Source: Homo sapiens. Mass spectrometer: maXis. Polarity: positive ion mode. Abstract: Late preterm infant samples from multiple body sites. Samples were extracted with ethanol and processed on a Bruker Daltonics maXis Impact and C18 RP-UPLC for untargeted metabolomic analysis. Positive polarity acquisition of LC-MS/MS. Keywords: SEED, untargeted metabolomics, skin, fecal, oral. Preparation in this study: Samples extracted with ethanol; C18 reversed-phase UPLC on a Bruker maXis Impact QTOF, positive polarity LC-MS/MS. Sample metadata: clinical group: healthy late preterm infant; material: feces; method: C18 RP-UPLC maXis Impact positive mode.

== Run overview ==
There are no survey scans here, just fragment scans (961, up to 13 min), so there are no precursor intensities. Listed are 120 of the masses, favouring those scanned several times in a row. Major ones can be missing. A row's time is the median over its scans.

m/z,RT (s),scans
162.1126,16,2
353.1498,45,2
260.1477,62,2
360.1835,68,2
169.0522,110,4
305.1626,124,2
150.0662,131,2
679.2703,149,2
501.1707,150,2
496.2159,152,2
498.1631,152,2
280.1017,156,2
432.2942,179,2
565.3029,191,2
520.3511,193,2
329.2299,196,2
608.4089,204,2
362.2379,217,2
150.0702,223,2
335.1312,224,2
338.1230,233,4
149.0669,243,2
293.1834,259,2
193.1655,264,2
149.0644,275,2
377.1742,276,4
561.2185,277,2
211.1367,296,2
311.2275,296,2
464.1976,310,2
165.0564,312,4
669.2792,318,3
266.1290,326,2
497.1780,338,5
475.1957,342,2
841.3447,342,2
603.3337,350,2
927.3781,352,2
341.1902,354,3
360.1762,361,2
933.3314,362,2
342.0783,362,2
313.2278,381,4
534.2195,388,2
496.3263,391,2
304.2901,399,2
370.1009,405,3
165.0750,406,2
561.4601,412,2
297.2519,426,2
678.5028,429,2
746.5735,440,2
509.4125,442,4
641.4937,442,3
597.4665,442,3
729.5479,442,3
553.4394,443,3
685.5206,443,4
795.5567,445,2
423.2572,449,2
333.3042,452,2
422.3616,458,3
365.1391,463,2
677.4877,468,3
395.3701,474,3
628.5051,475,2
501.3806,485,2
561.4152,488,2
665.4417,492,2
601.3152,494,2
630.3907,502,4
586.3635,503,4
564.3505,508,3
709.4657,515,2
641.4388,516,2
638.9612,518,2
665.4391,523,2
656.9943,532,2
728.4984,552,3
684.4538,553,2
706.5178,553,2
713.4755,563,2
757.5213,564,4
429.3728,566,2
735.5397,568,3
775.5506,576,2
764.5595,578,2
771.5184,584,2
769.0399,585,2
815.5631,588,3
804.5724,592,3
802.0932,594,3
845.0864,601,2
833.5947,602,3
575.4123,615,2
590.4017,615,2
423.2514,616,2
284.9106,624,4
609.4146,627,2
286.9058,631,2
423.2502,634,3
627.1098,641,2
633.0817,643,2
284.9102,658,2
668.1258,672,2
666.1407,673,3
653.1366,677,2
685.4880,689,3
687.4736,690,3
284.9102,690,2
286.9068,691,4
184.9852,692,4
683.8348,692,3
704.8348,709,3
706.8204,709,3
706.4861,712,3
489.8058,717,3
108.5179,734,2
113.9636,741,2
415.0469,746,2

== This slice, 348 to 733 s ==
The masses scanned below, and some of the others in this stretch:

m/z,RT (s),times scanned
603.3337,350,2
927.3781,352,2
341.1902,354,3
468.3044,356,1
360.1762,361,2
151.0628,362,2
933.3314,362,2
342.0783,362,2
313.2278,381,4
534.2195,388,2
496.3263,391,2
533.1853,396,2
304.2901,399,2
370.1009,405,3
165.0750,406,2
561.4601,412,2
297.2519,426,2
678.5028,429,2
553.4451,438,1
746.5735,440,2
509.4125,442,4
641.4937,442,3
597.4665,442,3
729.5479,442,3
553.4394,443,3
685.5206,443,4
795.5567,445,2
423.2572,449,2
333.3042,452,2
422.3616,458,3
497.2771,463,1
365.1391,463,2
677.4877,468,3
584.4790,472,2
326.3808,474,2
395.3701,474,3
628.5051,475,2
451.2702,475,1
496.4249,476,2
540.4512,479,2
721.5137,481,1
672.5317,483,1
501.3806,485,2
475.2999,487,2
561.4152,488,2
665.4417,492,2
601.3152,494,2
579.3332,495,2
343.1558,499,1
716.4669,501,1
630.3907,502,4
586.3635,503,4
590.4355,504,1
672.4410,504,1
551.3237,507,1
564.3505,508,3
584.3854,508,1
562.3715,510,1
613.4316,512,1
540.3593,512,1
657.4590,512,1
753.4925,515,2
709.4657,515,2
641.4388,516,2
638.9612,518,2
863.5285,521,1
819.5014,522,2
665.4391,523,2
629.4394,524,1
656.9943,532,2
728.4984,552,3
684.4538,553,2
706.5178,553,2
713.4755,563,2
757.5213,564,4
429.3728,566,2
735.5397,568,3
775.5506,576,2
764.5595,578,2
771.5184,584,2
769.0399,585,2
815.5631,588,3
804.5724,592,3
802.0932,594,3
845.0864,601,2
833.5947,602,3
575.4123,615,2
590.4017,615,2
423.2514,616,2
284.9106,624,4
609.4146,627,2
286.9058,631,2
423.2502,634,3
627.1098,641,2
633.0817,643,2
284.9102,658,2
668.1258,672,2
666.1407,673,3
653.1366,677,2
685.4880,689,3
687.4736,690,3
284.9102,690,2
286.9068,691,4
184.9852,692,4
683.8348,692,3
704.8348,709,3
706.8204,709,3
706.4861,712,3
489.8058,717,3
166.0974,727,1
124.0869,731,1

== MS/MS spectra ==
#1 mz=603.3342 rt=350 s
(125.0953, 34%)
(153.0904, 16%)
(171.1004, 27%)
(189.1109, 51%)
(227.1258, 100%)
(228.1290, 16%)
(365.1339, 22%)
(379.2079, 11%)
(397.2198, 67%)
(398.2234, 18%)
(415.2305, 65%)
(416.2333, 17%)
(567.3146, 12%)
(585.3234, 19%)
Composition C30H51O12+; not identified further. Another ion of the same compound would help confirm this.
Peaks: 585.3234 C30H49O11+ (loss of H2O); 567.3146 C30H47O10+ (loss of 2 H2O); 415.2305 C21H35O8+; 397.2198 C21H33O7+; 379.2079 C21H31O6+; 227.1258 C12H19O4+; 189.1109 C9H17O4+; 171.1004 C9H15O3+; 153.0904 C9H13O2+; 125.0953 C8H13O+

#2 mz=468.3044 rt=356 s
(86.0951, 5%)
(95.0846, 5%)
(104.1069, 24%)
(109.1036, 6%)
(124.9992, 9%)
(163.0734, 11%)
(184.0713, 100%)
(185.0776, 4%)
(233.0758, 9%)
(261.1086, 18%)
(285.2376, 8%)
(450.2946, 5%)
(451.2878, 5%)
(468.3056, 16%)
Level 3: C22H46NO7P | [M+H]+ | LPC 14:0 or isomer. (lysophosphatidylcholine).
Peaks: 468.3056 C22H47NO7P+ (precursor); 450.2946 C22H45NO6P+ (loss of H2O); 124.9992 C2H6O4P+; 104.1069 C5H14NO+; 86.0951 C5H12N+

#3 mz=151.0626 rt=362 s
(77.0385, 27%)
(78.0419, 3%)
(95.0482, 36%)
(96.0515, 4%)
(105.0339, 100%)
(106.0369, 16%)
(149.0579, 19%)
Likely formula C6H6N4O ([M+H]+, ion C6H7N4O+).

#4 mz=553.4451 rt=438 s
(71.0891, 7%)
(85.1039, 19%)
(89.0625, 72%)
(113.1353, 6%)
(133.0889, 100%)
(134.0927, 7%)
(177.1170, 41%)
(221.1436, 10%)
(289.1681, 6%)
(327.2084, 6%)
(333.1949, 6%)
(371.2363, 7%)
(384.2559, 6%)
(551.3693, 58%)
Composition C28H61N2O8+; not identified further. Another ion of the same compound would help confirm this.
Peaks: 384.2559 C17H38NO8+; 371.2363 C15H35N2O8+

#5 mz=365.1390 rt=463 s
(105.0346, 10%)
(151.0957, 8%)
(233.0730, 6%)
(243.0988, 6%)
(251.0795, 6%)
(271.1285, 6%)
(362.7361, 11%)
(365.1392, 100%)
Tentative composition C20H22NaO5+. A better scan would help confirm this.

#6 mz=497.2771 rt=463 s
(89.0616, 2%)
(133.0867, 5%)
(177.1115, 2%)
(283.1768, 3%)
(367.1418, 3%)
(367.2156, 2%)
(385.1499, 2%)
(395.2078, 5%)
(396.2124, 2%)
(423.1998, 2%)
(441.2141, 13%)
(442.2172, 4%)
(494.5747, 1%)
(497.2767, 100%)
Tentative composition C24H42NaO9+. A better scan would help confirm this.
Peaks: 497.2767 C24H42NaO9+ (precursor); 441.2141 C20H34NaO9+ (loss of C4H8); 423.1998 C20H32NaO8+ (loss of C4H10O); 385.1499 C16H26NaO9+; 367.2156 C20H31O6+; 283.1768 C12H27O7+; 177.1115 C8H17O4+; 133.0867 C6H13O3+; 89.0616 C4H9O2+

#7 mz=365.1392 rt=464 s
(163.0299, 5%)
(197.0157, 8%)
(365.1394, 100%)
Tentative composition C20H22NaO5+. A better scan would help confirm this.

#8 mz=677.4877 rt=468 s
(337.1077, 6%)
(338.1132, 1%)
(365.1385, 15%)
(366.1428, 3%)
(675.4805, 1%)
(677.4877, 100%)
Tentative composition C34H70NaO11+. Another ion of the same compound would help confirm this.

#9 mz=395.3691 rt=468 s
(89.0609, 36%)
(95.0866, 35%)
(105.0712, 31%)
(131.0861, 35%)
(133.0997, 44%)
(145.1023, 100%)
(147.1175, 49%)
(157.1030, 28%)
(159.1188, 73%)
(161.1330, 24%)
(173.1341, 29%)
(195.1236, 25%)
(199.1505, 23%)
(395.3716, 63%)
Likely formula C29H50O2 ([M+H-2H2O]+, ion C29H47+). Class: Steroids and steroid derivatives.
Peaks: 395.3716 C29H47+ (precursor); 199.1505 C15H19+; 173.1341 C13H17+; 161.1330 C12H17+; 159.1188 C12H15+; 157.1030 C12H13+; 147.1175 C11H15+; 145.1023 C11H13+; 133.0997 C10H13+; 131.0861 C10H11+; 105.0712 C8H9+; 95.0866 C7H11+

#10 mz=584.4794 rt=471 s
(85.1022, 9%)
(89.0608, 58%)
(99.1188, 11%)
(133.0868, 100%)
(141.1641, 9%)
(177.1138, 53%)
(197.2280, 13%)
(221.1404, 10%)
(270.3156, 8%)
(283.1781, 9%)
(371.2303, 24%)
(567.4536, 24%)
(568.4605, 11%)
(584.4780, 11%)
Tentative composition C30H66NO9+. A better scan would help confirm this.
Peaks: 584.4780 C30H66NO9+ (precursor); 567.4536 C30H63O9+ (loss of NH3); 371.2303 C16H35O9+; 270.3156 C18H40N+; 221.1404 C10H21O5+; 197.2280 C14H29+; 177.1138 C8H17O4+; 141.1641 C10H21+; 133.0868 C6H13O3+; 99.1188 C7H15+; 89.0608 C4H9O2+; 85.1022 C6H13+
Structure candidates for C30H62O9 [M+NH4]+, most likely first: 0.42 CCCCCCCCCCCCCCOCCOCCOCCOCCOCCOCCOCCOCCO; 0.58 none of these

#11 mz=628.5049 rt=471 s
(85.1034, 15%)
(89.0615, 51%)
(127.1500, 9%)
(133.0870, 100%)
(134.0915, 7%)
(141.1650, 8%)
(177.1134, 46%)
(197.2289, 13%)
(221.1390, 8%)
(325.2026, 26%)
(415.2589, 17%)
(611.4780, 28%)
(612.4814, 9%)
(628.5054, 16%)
Tentative composition C32H70NO10+. A better scan would help confirm this.
Peaks: 628.5054 C32H70NO10+ (precursor); 611.4780 C32H67O10+ (loss of NH3); 415.2589 C18H39O10+; 325.2026 C18H29O5+; 221.1390 C10H21O5+; 197.2289 C14H29+; 177.1134 C8H17O4+; 141.1650 C10H21+; 133.0870 C6H13O3+; 127.1500 C9H19+; 89.0615 C4H9O2+
Structure candidates for C32H66O10 [M+NH4]+, most likely first: 0.26 CCCCCCCCCCCCCCOCCOCCOCCOCCOCCOCCOCCOCCOCCO; 0.03 CCCCCCCCOCCOCCOCCOCCOCCOCCOCCOCCOCCOCCCCCC; 0.03 CCCCCCCOCCOCCOCCOCCOCCOCCOCCOCCOCCOCCCCCCC; 0.68 none of these

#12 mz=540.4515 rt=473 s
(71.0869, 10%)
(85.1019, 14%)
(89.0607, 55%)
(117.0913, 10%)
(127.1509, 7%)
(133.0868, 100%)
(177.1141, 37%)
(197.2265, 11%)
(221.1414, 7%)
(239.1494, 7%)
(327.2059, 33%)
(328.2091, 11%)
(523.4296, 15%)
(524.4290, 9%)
[M+NH4]+ of C28H58O8; a weak lead is CCCCCCCCCCCCCCOCCOCCOCCOCCOCCOCCOCCO or something close to it. A better scan would help confirm this.
Peaks: 239.1494 C10H23O6+; 197.2265 C14H29+; 117.0913 C6H13O2+; 85.1019 C6H13+; 71.0869 C5H11+

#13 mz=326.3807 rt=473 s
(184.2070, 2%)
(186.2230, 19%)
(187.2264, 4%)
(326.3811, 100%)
[M]+ of C22H48N: Didecyl-dimethylammonium, CCCCCCCCCC[N+](C)(C)CCCCCCCCCC, or an isomer much like it. Class: Organonitrogen compounds.
Peaks: 326.3811 C22H48N+ (precursor); 186.2230 C12H28N+; 184.2070 C12H26N+

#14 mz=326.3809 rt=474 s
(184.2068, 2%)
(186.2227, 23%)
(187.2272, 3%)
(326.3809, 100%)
[M]+ of C22H48N: Didecyl-dimethylammonium, CCCCCCCCCC[N+](C)(C)CCCCCCCCCC, or an isomer much like it. Class: Organonitrogen compounds.
Peaks: 326.3809 C22H48N+ (precursor); 186.2227 C12H28N+; 184.2068 C12H26N+

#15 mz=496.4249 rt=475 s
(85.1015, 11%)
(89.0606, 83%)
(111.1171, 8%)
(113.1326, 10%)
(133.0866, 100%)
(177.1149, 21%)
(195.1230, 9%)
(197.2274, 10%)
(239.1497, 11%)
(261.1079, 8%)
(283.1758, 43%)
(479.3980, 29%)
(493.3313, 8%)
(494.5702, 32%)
Tentative composition C26H58NO7+. A better scan would help confirm this.
Peaks: 479.3980 C26H55O7+ (loss of NH3); 283.1758 C12H27O7+; 239.1497 C10H23O6+; 197.2274 C14H29+; 195.1230 C8H19O5+; 113.1326 C8H17+; 111.1171 C8H15+; 85.1015 C6H13+

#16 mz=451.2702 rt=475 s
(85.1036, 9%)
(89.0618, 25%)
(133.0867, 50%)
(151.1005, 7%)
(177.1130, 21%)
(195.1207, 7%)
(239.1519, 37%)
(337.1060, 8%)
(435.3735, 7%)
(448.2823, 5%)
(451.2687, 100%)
Tentative composition C23H40NaO7+. Another ion of the same compound would help confirm this.
Peaks: 451.2687 C23H40NaO7+ (precursor); 239.1519 C10H23O6+; 177.1130 C8H17O4+; 133.0867 C6H13O3+; 89.0618 C4H9O2+

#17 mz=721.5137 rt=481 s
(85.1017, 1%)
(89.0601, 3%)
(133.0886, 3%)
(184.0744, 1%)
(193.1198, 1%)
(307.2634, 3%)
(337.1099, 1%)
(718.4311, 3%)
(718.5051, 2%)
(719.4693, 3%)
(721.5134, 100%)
Tentative composition C36H74NaO12+. Another ion of the same compound would help confirm this.

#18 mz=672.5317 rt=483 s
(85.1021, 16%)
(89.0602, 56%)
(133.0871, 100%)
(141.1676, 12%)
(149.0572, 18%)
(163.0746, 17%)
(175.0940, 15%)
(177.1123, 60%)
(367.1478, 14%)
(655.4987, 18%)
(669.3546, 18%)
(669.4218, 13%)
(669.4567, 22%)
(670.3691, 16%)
Likely formula C34H70O11 ([M+NH4]+, ion C34H74NO11+). A better scan would help confirm this.
Peaks: 655.4987 C34H71O11+ (loss of NH3); 177.1123 C8H17O4+; 163.0746 C10H11O2+; 133.0871 C6H13O3+; 89.0602 C4H9O2+; 85.1021 C6H13+
Structure candidates for C34H70O11 [M+NH4]+, most likely first: 0.36 CCCCCCCCCCCCCCOCCOCCOCCOCCOCCOCCOCCOCCOCCOCCO; 0.64 none of these

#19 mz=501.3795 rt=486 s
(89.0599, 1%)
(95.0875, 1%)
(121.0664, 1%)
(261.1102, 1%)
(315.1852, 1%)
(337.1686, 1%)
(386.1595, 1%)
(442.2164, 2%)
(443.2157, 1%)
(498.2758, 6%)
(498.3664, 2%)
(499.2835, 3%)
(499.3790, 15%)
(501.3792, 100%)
Tentative composition C26H54NaO7+. Another ion of the same compound would help confirm this.

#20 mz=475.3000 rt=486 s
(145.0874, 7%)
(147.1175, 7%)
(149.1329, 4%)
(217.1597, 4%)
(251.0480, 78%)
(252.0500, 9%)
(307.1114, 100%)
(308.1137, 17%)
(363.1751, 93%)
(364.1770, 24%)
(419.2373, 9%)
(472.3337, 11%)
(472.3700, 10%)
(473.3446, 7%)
Likely formula C28H43O4P ([M+H]+, ion C28H44O4P+). Class: Organic phosphoric acids and derivatives.
Peaks: 419.2373 C24H36O4P+ (loss of C4H8); 363.1751 C20H28O4P+; 307.1114 C16H20O4P+; 217.1597 C15H21O+; 147.1175 C11H15+

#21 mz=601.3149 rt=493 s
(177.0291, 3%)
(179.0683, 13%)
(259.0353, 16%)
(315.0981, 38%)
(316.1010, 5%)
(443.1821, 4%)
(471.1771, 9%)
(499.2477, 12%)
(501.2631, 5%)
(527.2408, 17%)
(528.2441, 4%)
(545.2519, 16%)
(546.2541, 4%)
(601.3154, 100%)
Likely formula C28H51O10P ([M+Na]+, ion C28H51NaO10P+). A better scan would help confirm this.
Peaks: 601.3154 C28H51NaO10P+ (precursor); 545.2519 C24H43NaO10P+ (loss of C4H8); 527.2408 C24H41NaO9P+ (loss of C4H10O); 471.1771 C20H33NaO9P+; 443.1821 C19H33NaO8P+; 179.0683 C8H12NaO3+; 177.0291 C4H11NaO4P+

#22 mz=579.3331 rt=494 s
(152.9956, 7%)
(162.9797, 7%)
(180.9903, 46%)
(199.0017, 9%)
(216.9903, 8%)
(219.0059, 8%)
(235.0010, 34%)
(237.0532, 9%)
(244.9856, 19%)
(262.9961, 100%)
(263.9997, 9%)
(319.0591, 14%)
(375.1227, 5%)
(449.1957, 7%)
Appears at about the same time as scan 21, and the two masses fit one molecule, C28H51O10P, as [M+Na]+ there and [M+H]+ here. The ion is then C28H52O10P+.
Peaks: 449.1957 C20H34O9P+; 244.9856 C8H6O7P+; 216.9903 C7H6O6P+; 180.9903 C4H6O6P+; 162.9797 C4H4O5P+; 152.9956 C3H6O5P+
Structure candidates for C28H51O10P [M+H]+, most likely first: 0.13 CCCCOC(=O)CC(C(=O)OCCCC)P(=O)(OCCCC)C(CC(=O)OCCCC)C(=O)OCCCC (in silico); 0.87 none of these

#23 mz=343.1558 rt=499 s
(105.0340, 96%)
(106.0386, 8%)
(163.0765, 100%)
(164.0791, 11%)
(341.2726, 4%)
[M+H]+ of C20H22O5; best candidate, uncertain: Di(propylene glycol) dibenzoate, CC(COCC(C)OC(=O)c1ccccc1)OC(=O)c1ccccc1. Class: Benzene and substituted derivatives.
Peaks: 163.0765 C10H11O2+; 105.0340 C7H5O+
Structure candidates for C20H22O5 [M+H]+, most likely first: 0.61 Di(propylene glycol) dibenzoate, CC(COCC(C)OC(=O)c1ccccc1)OC(=O)c1ccccc1; 0.11 2-(2-benzoyloxypropoxy)propyl benzoate, CC(COC(=O)c1ccccc1)OCC(C)OC(=O)c1ccccc1; 0.10 3-(3-benzoyloxypropoxy)propyl benzoate, O=C(OCCCOCCCOC(=O)c1ccccc1)c1ccccc1; 0.09 2-(1-benzoyloxypropan-2-yloxy)propyl benzoate, CC(COC(=O)c1ccccc1)OC(C)COC(=O)c1ccccc1; 0.09 none of these

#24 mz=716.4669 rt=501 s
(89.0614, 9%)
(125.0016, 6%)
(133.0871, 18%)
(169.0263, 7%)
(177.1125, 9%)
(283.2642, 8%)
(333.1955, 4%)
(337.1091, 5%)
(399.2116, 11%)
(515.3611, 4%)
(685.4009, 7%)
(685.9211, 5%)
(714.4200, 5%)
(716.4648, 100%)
Tentative composition C34H70NO12S+. A better scan would help confirm this.
Peaks: 716.4648 C34H70NO12S+ (precursor); 283.2642 C18H35O2+; 177.1125 C8H17O4+; 133.0871 C6H13O3+; 89.0614 C4H9O2+

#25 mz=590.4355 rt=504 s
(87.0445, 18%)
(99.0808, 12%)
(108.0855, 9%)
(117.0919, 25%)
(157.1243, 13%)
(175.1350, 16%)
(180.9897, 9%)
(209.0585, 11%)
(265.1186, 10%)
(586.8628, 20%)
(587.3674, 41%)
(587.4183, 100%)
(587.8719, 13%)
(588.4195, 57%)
Small ions: 157.1243 C9H17O2+, 87.0445 C4H7O2+.

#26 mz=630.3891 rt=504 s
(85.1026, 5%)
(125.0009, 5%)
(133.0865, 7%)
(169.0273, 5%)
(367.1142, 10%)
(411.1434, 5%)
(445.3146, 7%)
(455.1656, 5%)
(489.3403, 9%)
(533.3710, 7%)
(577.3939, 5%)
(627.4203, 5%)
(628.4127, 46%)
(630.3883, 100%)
Small ions: 85.1026 C6H13+.

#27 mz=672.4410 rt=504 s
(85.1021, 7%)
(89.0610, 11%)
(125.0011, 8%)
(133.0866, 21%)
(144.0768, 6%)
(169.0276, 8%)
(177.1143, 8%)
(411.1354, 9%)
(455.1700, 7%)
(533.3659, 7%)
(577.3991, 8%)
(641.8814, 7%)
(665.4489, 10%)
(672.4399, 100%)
Small ions: 89.0610 C4H9O2+, 85.1021 C6H13+. Often a marker: 89.0610 (polyethylene glycol unit); isomers are possible.

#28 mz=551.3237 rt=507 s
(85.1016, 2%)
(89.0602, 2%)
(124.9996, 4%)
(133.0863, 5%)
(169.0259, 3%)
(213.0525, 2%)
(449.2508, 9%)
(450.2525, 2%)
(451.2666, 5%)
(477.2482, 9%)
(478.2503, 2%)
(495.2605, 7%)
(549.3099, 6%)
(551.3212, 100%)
Precursor loses C4H8 to 495.2605. Small ions: 89.0602 C4H9O2+, 85.1016 C6H13+. Often a marker: 89.0602 (polyethylene glycol unit); isomers are possible.

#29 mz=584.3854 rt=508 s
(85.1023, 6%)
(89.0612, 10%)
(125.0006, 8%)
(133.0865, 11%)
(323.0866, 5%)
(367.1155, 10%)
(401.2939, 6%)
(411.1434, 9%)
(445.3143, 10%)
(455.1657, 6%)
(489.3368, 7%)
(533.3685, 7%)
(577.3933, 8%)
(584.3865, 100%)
Small ions: 89.0612 C4H9O2+, 85.1023 C6H13+. Often a marker: 89.0612 (polyethylene glycol unit); isomers are possible.

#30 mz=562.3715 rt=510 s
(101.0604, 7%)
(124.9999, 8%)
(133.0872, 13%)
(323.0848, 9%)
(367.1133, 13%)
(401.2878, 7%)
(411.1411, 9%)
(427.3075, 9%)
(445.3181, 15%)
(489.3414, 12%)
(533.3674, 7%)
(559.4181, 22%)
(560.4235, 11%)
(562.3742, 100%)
Unknown.

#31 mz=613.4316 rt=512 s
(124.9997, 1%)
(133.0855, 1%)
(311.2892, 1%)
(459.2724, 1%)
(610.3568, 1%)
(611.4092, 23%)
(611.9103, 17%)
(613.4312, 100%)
Composition C32H62NaO9+; not identified further. Another ion of the same compound would help confirm this.

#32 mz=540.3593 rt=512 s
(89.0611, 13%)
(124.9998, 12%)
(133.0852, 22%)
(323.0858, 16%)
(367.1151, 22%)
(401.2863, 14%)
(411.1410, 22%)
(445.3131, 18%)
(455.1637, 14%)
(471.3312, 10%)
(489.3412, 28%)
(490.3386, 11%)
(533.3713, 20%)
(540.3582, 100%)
Small ions: 89.0611 C4H9O2+. Often a marker: 89.0611 (polyethylene glycol unit); isomers are possible.

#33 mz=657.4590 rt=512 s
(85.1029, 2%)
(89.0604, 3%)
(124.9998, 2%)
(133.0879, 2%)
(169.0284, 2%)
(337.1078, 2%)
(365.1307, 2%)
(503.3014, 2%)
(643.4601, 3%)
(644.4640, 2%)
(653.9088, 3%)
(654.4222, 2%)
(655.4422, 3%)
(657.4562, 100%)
Tentative composition C34H66NaO10+. A better scan would help confirm this.

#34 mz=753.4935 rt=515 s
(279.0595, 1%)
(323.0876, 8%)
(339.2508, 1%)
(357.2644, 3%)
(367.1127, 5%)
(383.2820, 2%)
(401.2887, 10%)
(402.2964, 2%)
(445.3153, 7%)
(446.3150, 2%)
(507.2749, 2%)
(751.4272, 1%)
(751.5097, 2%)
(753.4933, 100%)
Tentative formulas, best first: C38H74O12P+ 0.11.

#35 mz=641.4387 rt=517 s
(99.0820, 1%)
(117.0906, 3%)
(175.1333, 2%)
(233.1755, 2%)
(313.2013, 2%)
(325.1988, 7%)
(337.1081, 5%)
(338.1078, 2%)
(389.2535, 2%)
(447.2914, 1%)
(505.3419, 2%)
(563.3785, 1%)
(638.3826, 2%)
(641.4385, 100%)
No confident match or formula.

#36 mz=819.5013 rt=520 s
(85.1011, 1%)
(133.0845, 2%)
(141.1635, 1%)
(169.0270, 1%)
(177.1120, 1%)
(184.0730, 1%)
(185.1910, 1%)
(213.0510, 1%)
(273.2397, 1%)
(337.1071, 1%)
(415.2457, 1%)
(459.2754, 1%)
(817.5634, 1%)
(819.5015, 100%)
Small ions: 141.1635 C10H21+, 85.1011 C6H13+.

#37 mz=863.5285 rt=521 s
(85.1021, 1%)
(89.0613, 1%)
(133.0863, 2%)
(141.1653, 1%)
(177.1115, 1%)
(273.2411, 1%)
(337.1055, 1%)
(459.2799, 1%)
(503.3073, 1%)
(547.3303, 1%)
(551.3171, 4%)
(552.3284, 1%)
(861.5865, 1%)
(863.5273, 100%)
Small ions: 141.1653 C10H21+, 89.0613 C4H9O2+, 85.1021 C6H13+. Often a marker: 89.0613 (polyethylene glycol unit); isomers are possible.

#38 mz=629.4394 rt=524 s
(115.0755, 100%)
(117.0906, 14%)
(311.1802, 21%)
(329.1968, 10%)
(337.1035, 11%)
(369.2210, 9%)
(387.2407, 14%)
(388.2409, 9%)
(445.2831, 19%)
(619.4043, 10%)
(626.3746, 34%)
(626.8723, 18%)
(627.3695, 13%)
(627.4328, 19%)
Tentative composition C36H62NaO7+. A better scan would help confirm this.
Peaks: 369.2210 C18H34NaO6+; 117.0906 C6H13O2+; 115.0755 C6H11O2+

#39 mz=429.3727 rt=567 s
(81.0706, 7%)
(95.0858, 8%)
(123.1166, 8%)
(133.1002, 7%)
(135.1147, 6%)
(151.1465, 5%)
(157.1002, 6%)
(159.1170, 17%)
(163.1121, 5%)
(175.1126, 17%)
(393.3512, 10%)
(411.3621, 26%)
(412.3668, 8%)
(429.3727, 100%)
Likely formula C29H48O2 ([M+H]+, ion C29H49O2+). Class: Steroids and steroid derivatives.
Peaks: 429.3727 C29H49O2+ (precursor); 411.3621 C29H47O+ (loss of H2O); 393.3512 C29H45+ (loss of 2 H2O); 175.1126 C12H15O+; 163.1121 C11H15O+; 159.1170 C12H15+; 157.1002 C12H13+; 151.1465 C11H19+; 133.1002 C10H13+; 123.1166 C9H15+; 95.0858 C7H11+; 81.0706 C6H9+
Structure candidates for C29H48O2 [M+H]+, most likely first: 0.24 CCC(CCC(C)C1CCC2C3C(=O)C=C4CC(O)CCC4(C)C3CCC12C)C(C)C; 0.10 6alpha-hydroxystigmast-4-en-3-one, CCC(CCC(C)C1CCC2C3CC(O)C4=CC(=O)CCC4(C)C3CCC12C)C(C)C; 0.05 CCC(CCC(C)C1CCC2C3C(C=O)=C4CC(O)CCC4(C)C3CCC12C)C(C)C; 0.61 none of these

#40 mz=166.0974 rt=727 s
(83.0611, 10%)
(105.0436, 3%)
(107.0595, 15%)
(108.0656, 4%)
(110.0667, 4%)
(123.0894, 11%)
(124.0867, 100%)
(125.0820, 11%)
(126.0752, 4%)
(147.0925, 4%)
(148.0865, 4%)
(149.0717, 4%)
Likely formula C8H11N3O ([M+H]+, ion C8H12N3O+).
Peaks: 148.0865 C8H10N3+ (loss of H2O); 124.0867 C6H10N3+ (loss of C2H2O); 107.0595 C6H7N2+ (loss of C2H5NO); 83.0611 C4H7N2+ (loss of C4H5NO)
Structure candidates for C8H11N3O [M+H]+, most likely first: 0.06 N-(2,4-diaminophenyl)acetamide, CC(=O)Nc1ccc(N)cc1N; 0.05 CC(=O)Nc1ccc(C)c(N)n1 (in silico); 0.04 CC(=O)Nc1nc(N)ccc1C (in silico); 0.04 CC(=O)Nc1cc(C)cc(N)n1 (in silico); 0.81 none of these

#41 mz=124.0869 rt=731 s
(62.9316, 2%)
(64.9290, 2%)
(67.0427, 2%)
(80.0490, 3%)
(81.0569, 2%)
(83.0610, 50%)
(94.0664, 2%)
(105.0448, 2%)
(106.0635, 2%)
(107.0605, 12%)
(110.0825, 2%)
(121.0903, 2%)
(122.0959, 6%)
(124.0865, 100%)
Composition C6H10N3+; not identified further. Class: Diazines.
Peaks: 124.0865 C6H10N3+ (precursor); 107.0605 C6H7N2+ (loss of NH3); 83.0610 C4H7N2+ (loss of C2H3N); 80.0490 C5H6N+ (loss of CH4N2)

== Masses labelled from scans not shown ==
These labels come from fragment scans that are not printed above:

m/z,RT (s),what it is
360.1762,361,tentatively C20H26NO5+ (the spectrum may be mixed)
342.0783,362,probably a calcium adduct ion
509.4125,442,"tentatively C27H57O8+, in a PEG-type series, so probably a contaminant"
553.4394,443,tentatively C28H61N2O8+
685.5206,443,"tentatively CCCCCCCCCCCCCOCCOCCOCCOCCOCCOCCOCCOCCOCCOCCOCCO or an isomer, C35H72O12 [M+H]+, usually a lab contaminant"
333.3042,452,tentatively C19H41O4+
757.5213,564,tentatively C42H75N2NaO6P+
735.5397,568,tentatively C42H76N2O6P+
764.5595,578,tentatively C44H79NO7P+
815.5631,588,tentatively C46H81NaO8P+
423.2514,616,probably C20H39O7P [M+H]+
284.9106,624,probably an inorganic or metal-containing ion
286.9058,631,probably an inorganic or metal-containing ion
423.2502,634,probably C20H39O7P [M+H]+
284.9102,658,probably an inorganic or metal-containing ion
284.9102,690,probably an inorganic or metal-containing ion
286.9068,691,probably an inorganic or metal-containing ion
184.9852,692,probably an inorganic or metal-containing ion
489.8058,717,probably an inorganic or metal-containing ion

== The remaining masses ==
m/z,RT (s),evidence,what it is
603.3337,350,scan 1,probably C30H51O12+
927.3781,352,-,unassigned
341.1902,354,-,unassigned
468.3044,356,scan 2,"tentatively LPC 14:0 or an isomer, C22H46NO7P [M+H]+"
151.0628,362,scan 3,probably C6H6N4O [M+H]+
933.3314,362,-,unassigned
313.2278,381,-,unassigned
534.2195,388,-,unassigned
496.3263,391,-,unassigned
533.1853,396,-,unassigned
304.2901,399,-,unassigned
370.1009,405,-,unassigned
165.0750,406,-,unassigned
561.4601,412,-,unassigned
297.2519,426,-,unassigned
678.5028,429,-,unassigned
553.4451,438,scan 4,probably C28H61N2O8+
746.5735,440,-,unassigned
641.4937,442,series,"likely an ethoxylated polymer, in a series 44.026 Da apart in neutral mass"
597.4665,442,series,"likely an ethoxylated polymer, in a series 44.026 Da apart in neutral mass"
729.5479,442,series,"likely an ethoxylated polymer, in a series 44.026 Da apart in neutral mass"
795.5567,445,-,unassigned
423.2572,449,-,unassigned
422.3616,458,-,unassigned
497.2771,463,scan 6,tentatively C24H42NaO9+
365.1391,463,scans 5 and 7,tentatively C20H22NaO5+
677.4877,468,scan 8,tentatively C34H70NaO11+
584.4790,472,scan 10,"tentatively C30H66NO9+, in a PEG-type series, so probably a contaminant"
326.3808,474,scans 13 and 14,"Didecyl-dimethylammonium or an isomer, C22H48N [M]+, usually a lab contaminant"
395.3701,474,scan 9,probably C29H50O2 [M+H-2H2O]+
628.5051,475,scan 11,"tentatively C32H70NO10+, in a PEG-type series, so probably a contaminant"
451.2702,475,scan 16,tentatively C23H40NaO7+
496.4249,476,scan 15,"tentatively C26H58NO7+, in a PEG-type series, so probably a contaminant"
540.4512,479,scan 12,"tentatively CCCCCCCCCCCCCCOCCOCCOCCOCCOCCOCCOCCO or an isomer, C28H58O8 [M+NH4]+, usually a lab contaminant"
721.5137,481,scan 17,tentatively C36H74NaO12+
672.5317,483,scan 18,"probably C34H70O11 [M+NH4]+, in a PEG-type series, so probably a contaminant"
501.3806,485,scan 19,tentatively C26H54NaO7+
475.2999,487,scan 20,probably C28H43O4P [M+H]+
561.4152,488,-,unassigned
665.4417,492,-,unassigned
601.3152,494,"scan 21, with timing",probably [M+Na]+ of the molecule that gives 579.3332 (C28H51O10P)
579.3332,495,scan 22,probably C28H51O10P [M+H]+
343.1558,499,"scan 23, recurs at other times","tentatively Di(propylene glycol) dibenzoate, C20H22O5 [M+H]+, usually a lab contaminant (perhaps background, or a peak's tail)"
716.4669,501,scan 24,tentatively C34H70NO12S+
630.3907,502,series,"likely an ethoxylated polymer, in a series 44.026 Da apart in neutral mass"
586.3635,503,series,"likely an ethoxylated polymer, in a series 44.026 Da apart in neutral mass"
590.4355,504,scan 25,unassigned
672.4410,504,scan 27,unassigned
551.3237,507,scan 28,unassigned
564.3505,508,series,"likely an ethoxylated polymer, in a series 44.026 Da apart in neutral mass"
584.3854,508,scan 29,unassigned
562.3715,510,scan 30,unassigned
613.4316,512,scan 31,probably C32H62NaO9+
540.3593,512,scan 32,unassigned
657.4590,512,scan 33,tentatively C34H66NaO10+
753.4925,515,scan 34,unassigned
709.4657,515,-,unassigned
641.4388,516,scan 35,unassigned
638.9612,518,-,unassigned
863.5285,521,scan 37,unassigned
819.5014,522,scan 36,unassigned
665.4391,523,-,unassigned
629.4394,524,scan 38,tentatively C36H62NaO7+
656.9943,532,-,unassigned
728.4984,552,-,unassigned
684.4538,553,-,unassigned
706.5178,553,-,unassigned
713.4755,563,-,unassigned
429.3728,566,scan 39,probably C29H48O2 [M+H]+
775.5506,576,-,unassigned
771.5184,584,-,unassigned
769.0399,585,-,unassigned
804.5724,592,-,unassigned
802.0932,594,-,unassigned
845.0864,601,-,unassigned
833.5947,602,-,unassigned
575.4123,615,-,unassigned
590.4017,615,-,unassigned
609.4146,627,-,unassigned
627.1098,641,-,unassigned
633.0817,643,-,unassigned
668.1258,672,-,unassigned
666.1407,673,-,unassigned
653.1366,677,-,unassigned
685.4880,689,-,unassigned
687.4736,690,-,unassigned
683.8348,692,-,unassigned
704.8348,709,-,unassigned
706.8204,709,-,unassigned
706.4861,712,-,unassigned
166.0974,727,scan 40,probably C8H11N3O [M+H]+
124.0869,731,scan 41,C6H10N3+

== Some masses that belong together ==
- At 495 s, 2 masses probably come from one molecule, C28H51O10P: 579.3332 [M+H]+ and 601.3152 [M+Na]+.